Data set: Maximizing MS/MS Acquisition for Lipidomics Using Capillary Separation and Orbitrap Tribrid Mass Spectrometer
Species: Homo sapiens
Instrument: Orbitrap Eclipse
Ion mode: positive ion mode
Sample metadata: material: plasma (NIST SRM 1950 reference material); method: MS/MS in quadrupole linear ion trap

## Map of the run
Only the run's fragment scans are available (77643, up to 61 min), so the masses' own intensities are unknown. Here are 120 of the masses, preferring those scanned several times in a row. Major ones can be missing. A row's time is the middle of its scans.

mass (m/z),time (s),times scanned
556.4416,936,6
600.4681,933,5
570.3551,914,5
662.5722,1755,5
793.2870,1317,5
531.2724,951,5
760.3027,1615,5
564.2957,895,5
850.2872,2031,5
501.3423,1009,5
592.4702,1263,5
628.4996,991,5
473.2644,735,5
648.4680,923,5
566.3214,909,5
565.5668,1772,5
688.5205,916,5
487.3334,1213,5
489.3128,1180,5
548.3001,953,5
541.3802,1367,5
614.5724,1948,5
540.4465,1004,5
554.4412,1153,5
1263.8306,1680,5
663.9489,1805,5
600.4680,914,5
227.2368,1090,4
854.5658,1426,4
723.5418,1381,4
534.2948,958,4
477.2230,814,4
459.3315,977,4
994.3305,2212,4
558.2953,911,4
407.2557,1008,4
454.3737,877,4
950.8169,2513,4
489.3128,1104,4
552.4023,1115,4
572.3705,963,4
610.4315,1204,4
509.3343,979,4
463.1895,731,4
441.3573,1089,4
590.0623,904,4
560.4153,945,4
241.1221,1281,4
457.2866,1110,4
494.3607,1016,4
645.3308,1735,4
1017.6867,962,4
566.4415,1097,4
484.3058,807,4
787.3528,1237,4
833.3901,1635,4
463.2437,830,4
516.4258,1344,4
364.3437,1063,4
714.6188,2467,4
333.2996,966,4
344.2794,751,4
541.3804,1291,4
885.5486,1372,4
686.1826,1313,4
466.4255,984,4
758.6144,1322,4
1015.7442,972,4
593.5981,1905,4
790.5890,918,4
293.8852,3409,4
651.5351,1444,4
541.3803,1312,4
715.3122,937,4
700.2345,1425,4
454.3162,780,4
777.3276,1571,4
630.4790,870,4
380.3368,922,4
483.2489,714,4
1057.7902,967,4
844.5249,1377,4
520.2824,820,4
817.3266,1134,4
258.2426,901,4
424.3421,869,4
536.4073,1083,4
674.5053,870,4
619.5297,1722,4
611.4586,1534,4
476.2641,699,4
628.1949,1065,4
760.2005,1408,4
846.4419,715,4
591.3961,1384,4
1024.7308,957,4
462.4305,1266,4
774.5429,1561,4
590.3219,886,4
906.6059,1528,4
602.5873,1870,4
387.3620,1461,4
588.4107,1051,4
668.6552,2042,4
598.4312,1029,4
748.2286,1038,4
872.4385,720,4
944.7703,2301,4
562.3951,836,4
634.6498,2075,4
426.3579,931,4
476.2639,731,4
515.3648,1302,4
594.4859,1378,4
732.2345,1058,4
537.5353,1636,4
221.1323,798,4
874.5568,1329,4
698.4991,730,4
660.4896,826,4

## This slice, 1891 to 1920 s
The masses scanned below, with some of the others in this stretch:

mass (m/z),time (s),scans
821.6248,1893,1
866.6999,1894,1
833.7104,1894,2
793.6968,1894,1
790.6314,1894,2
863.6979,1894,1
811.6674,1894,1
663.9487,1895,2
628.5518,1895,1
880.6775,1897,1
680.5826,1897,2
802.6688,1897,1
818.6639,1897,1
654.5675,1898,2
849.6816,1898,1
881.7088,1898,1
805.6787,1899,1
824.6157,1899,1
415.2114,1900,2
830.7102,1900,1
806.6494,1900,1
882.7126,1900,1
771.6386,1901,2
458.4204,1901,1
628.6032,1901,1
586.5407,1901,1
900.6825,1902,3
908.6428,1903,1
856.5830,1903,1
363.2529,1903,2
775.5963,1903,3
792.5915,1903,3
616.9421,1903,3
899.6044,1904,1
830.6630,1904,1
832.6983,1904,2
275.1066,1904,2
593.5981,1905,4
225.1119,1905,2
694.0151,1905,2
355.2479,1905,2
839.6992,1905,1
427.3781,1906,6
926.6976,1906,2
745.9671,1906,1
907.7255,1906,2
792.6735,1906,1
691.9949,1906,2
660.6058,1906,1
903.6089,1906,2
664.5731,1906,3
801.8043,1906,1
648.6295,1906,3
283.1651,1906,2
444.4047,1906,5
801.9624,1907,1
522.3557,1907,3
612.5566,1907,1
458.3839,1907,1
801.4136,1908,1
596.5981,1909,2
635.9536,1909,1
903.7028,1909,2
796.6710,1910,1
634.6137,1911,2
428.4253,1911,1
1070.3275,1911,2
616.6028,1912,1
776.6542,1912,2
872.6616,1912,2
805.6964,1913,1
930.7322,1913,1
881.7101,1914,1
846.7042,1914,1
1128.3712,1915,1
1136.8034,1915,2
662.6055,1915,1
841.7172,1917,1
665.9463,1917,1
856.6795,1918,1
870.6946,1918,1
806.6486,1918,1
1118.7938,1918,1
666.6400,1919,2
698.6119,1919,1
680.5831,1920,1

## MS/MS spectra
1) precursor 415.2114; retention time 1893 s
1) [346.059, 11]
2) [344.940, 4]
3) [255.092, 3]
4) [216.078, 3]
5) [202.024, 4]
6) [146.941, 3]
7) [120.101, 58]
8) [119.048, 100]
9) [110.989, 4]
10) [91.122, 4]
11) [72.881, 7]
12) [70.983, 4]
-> Best ion formula, uncertain: C24H31O6+. Estimated probability 0.57.
Ranked candidates for C24H30O6 [M+H]+:
- Cc1cccc(C(=O)OOC(C)(C)CCC(C)(C)OOC(=O)c2cccc(C)c2)c1 (0.10)
- none of these (0.90)
Peaks:
- 119.048 = C8H7O+

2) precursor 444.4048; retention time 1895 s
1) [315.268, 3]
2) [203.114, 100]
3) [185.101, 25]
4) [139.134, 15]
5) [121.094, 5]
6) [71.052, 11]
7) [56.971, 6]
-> Ion formula C26H54NO4+; adduct and structure open. This scan alone may not settle the call.

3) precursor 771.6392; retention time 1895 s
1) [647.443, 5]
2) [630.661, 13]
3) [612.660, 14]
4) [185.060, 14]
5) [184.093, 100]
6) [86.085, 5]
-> Best ion formula, uncertain: C44H88N2O6P+. This scan alone may not settle the call.

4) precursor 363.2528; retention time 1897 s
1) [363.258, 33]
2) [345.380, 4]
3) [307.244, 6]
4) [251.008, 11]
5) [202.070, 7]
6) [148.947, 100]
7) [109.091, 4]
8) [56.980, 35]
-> Ion formula C22H35O4+; adduct and structure open. This scan alone may not settle the call. Some main peaks are unassigned, so the spectrum may be mixed.

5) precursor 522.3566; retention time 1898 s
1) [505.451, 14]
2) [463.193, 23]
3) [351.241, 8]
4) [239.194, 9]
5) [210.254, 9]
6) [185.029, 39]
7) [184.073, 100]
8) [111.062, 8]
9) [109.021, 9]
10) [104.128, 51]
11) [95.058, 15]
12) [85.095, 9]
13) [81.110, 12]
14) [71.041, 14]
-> Ion formula C26H53NO7P+; adduct and structure open. This scan alone may not settle the call. Some main peaks are unassigned, so the spectrum may be mixed.

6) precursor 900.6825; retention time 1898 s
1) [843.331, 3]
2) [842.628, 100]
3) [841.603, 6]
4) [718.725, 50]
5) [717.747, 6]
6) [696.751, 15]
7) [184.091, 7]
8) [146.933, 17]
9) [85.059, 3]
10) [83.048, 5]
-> Ion formula C52H96NNaO7P+; adduct and structure open. This scan alone may not settle the call. Some main peaks are unassigned, so the spectrum may be mixed.

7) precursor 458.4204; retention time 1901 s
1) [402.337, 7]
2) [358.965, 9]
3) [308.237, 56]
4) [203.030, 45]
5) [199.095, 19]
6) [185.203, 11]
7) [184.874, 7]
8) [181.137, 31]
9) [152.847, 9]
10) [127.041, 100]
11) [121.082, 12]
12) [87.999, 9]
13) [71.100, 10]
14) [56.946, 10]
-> Best ion formula, uncertain: C27H56NO4+. Some main peaks are unassigned, so the spectrum may be mixed.

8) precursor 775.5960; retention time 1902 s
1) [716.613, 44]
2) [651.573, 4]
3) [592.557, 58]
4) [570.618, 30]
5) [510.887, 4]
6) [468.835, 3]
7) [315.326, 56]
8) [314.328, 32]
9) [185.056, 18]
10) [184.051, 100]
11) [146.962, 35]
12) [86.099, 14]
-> Likely formula C42H80NO8P ([M+NH4]+, ion C42H84N2O8P+). Estimated probability 0.74.
Peaks:
- 315.326 = C20H43O2+

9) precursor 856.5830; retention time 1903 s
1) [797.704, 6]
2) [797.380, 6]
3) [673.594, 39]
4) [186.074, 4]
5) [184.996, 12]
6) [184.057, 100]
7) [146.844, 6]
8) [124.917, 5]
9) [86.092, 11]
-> A weak lead: PC 40:6, C48H84NO8P, [M+Na]+. This ion alone may not settle the call. Estimated probability 0.61.
Peaks:
- 184.057 = C6H11NNaO4+
- 184.996 = C5H7NaO4P+
- 186.074 = C6H13NNaO4+

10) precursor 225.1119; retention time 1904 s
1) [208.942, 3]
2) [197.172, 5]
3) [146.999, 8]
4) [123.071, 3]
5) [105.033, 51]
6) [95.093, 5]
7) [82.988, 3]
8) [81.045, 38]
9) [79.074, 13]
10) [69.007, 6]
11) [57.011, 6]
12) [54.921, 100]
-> Ion formula C12H17O4+; adduct and structure open. This scan alone may not settle the call.

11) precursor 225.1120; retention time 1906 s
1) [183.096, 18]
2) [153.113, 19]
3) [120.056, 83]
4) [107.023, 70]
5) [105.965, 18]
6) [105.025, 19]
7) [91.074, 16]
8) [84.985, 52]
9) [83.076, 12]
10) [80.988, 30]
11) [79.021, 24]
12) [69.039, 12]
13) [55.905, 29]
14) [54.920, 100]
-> Ion formula C12H17O4+; adduct and structure open. This scan alone may not settle the call. Some main peaks are unassigned, so the spectrum may be mixed.

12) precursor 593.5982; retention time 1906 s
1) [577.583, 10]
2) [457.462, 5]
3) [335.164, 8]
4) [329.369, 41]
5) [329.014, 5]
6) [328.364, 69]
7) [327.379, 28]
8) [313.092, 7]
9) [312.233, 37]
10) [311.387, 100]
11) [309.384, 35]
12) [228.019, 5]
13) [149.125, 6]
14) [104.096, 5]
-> Ion formula C38H77N2O2+; adduct and structure open. This scan alone may not settle the call. Some main peaks are unassigned, so the spectrum may be mixed.

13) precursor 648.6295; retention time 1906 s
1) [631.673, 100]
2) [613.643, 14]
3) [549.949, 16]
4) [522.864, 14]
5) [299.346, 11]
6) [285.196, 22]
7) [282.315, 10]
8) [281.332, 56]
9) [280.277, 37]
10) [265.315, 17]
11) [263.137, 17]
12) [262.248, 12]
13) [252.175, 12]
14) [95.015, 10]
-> Best ion formula, uncertain: C42H82NO3+. Some main peaks are unassigned, so the spectrum may be mixed.

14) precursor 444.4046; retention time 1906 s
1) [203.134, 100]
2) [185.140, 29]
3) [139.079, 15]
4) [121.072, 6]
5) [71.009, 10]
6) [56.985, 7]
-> Best ion formula, uncertain: C26H54NO4+. This scan alone may not settle the call. Some main peaks are unassigned, so the spectrum may be mixed.

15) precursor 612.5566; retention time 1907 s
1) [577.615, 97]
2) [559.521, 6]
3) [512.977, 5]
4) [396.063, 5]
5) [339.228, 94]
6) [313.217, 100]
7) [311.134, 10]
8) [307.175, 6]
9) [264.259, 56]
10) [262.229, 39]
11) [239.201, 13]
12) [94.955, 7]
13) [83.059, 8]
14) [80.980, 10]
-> Best ion formula, uncertain: C37H74NO5+.

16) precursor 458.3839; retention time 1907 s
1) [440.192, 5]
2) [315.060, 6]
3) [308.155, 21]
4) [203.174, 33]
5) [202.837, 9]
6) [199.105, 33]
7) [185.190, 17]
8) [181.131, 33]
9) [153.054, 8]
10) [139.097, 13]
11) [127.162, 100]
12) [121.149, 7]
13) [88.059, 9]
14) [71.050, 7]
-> No confident match or formula.

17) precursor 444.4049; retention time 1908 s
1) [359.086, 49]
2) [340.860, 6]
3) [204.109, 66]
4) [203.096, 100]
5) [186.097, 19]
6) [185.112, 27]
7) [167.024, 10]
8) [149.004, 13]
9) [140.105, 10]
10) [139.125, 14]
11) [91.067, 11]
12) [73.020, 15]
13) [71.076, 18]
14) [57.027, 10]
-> Best ion formula, uncertain: C26H54NO4+. Some main peaks are unassigned, so the spectrum may be mixed.

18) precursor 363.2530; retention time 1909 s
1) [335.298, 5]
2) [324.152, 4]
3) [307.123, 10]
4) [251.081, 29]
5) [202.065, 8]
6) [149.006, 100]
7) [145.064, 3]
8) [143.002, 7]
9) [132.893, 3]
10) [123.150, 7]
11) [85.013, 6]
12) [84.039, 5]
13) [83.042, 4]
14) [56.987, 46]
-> Best ion formula, uncertain: C22H35O4+. Some main peaks are unassigned, so the spectrum may be mixed.

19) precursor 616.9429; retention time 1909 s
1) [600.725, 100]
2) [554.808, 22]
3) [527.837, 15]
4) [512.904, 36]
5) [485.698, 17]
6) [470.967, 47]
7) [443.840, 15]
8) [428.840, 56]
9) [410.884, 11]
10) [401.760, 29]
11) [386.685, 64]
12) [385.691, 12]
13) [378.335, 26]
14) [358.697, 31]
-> Likely inorganic or metal-containing ion. Estimated probability 0.65.

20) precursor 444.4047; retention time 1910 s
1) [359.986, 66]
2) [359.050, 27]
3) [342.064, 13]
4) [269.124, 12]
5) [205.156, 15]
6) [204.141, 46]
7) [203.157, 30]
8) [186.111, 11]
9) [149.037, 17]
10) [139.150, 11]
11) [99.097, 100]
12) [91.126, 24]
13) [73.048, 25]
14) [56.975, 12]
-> Best ion formula, uncertain: C26H54NO4+. Some main peaks are unassigned, so the spectrum may be mixed.

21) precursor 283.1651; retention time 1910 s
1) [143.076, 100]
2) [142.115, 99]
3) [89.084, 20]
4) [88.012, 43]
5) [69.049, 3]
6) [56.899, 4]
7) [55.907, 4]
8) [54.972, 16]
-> Best ion formula, uncertain: C14H23N2O4+. This scan alone may not settle the call. Some main peaks are unassigned, so the spectrum may be mixed.

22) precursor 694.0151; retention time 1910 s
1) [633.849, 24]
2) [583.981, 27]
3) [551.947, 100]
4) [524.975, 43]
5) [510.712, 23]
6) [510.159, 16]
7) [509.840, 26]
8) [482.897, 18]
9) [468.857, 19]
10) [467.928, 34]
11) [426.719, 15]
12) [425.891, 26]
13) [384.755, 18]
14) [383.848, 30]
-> Likely inorganic or metal-containing ion. Estimated probability 0.65.

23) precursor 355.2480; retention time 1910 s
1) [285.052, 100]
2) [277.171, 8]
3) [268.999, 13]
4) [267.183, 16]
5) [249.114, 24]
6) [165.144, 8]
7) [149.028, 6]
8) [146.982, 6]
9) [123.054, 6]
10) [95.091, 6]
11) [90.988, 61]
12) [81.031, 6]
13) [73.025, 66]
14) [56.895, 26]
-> Likely siloxane background ion. This scan alone may not settle the call. Estimated probability 0.93.

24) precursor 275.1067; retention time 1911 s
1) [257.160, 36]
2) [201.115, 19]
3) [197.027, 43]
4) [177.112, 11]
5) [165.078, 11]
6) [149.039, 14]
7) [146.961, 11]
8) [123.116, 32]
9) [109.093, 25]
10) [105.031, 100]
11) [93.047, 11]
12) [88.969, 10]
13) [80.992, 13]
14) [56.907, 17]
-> Not annotated.

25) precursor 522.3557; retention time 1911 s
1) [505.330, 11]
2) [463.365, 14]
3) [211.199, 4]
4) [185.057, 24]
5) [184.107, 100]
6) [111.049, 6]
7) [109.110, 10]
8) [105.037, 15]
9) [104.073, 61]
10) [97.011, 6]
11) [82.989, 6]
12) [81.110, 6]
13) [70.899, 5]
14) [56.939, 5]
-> Ion formula C26H53NO7P+; adduct and structure open. This scan alone may not settle the call. Some main peaks are unassigned, so the spectrum may be mixed.

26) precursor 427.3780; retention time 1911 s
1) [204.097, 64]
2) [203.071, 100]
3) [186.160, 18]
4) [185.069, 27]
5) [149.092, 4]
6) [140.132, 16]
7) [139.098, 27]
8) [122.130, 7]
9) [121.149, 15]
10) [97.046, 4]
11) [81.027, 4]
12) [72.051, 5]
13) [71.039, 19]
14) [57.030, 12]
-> Best ion formula, uncertain: C26H51O4+. This scan alone may not settle the call. Some main peaks are unassigned, so the spectrum may be mixed.

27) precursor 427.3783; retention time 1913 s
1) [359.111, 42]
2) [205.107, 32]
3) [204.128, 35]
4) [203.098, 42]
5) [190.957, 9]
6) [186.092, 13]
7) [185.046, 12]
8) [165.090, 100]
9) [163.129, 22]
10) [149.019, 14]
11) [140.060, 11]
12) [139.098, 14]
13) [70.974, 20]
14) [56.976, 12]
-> Best ion formula, uncertain: C26H51O4+. Some main peaks are unassigned, so the spectrum may be mixed.

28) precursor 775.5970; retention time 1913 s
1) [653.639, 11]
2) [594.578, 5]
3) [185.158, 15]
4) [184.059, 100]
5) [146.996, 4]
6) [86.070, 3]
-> A weak lead: PC 34:2, C42H80NO8P, [M+NH4]+. Estimated probability 0.67.
Peaks:
- 184.059 = C8H10NO4+
- 594.578 = C38H76NO3+

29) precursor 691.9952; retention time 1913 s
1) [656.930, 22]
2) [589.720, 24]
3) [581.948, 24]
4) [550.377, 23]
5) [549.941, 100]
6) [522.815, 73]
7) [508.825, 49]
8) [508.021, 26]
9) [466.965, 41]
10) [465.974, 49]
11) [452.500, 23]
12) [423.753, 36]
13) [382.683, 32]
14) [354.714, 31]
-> Likely inorganic or metal-containing ion. Estimated probability 0.65.

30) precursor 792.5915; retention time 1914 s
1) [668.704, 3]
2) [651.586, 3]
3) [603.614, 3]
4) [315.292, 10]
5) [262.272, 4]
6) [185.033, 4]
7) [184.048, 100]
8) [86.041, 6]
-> Best ion formula, uncertain: C46H83NO7P+. This scan alone may not settle the call. Estimated probability 0.88.

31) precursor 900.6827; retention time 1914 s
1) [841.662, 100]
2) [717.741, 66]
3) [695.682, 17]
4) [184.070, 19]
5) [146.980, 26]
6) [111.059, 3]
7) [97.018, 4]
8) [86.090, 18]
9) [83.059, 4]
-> Best ion formula, uncertain: C54H95NO7P+. This scan alone may not settle the call.

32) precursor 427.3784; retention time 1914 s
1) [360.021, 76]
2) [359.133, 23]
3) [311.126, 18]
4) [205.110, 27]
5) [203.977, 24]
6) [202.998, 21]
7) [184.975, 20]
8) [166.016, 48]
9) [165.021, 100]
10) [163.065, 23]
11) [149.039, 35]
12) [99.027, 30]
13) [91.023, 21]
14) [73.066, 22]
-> Ion formula C26H51O4+; adduct and structure open. This scan alone may not settle the call. Some main peaks are unassigned, so the spectrum may be mixed.

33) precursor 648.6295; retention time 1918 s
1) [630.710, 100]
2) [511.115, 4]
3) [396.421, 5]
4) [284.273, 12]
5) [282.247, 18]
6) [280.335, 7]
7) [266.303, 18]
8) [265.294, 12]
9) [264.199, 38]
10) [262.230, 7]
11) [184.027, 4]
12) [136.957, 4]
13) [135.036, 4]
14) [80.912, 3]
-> Best ion formula, uncertain: C42H82NO3+. This ion alone may not settle the call. Some main peaks are unassigned, so the spectrum may be mixed.

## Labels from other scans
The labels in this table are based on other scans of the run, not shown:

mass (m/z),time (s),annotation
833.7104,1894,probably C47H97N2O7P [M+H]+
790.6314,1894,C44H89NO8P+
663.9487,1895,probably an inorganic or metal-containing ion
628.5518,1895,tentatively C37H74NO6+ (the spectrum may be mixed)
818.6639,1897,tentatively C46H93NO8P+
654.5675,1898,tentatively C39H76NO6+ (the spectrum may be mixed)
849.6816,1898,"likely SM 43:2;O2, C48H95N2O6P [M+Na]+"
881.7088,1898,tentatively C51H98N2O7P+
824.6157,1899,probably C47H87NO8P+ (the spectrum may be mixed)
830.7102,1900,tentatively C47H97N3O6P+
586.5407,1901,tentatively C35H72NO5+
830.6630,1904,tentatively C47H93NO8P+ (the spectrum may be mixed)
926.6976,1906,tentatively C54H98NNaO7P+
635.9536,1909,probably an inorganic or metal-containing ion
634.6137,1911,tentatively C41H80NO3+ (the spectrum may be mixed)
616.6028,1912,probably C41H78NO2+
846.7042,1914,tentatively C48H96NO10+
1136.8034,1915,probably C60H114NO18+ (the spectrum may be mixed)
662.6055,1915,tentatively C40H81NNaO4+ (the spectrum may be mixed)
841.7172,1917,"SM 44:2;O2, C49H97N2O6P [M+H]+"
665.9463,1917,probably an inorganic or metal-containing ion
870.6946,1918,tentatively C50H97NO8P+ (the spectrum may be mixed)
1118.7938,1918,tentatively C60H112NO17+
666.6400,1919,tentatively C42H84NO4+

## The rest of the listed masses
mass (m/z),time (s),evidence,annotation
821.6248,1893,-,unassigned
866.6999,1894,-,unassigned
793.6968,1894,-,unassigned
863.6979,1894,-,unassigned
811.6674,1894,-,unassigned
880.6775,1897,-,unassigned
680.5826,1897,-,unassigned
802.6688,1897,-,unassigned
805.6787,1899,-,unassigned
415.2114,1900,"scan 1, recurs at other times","tentatively C24H31O6+ (perhaps background, or a peak's tail)"
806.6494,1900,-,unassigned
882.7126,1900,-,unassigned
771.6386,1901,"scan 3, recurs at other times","tentatively C44H88N2O6P+ (perhaps background, or a peak's tail)"
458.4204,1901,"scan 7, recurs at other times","tentatively C27H56NO4+ (the spectrum may be mixed) (perhaps background, or a peak's tail)"
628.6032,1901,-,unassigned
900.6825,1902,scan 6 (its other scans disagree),probably C52H96NNaO7P+ (the spectrum may be mixed)
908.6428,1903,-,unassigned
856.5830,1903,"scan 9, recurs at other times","tentatively PC 40:6, C48H84NO8P [M+Na]+ (perhaps background, or a peak's tail)"
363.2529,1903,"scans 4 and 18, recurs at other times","probably C22H35O4+ (the spectrum may be mixed) (perhaps background, or a peak's tail)"
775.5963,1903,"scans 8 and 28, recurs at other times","tentatively PC 34:2, C42H80NO8P [M+NH4]+ (perhaps background, or a peak's tail)"
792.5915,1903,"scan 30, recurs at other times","tentatively C46H83NO7P+ (perhaps background, or a peak's tail)"
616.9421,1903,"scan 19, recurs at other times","probably an inorganic or metal-containing ion (perhaps background, or a peak's tail)"
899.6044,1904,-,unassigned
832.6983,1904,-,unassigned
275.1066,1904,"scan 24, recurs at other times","unassigned (perhaps background, or a peak's tail)"
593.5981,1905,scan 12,probably C38H77N2O2+ (the spectrum may be mixed)
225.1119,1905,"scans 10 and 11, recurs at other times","probably C12H17O4+ (perhaps background, or a peak's tail)"
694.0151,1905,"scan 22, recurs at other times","probably an inorganic or metal-containing ion (perhaps background, or a peak's tail)"
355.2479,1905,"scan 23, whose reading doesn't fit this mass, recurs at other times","unassigned (perhaps background, or a peak's tail)"
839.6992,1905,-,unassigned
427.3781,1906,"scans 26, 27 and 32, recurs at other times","tentatively C26H51O4+ (the spectrum may be mixed) (perhaps background, or a peak's tail)"
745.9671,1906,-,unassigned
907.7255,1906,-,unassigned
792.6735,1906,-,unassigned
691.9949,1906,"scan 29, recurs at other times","probably an inorganic or metal-containing ion (perhaps background, or a peak's tail)"
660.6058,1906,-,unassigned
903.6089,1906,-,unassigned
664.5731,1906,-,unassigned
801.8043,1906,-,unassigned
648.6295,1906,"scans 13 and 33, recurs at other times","tentatively C42H82NO3+ (the spectrum may be mixed) (perhaps background, or a peak's tail)"
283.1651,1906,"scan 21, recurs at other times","tentatively C14H23N2O4+ (the spectrum may be mixed) (perhaps background, or a peak's tail)"
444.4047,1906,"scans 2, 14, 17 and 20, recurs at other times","probably C26H54NO4+ (perhaps background, or a peak's tail)"
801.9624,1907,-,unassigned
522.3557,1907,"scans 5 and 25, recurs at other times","probably C26H53NO7P+ (the spectrum may be mixed) (perhaps background, or a peak's tail)"
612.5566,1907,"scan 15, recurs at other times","tentatively C37H74NO5+ (perhaps background, or a peak's tail)"
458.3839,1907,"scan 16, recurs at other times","unassigned (perhaps background, or a peak's tail)"
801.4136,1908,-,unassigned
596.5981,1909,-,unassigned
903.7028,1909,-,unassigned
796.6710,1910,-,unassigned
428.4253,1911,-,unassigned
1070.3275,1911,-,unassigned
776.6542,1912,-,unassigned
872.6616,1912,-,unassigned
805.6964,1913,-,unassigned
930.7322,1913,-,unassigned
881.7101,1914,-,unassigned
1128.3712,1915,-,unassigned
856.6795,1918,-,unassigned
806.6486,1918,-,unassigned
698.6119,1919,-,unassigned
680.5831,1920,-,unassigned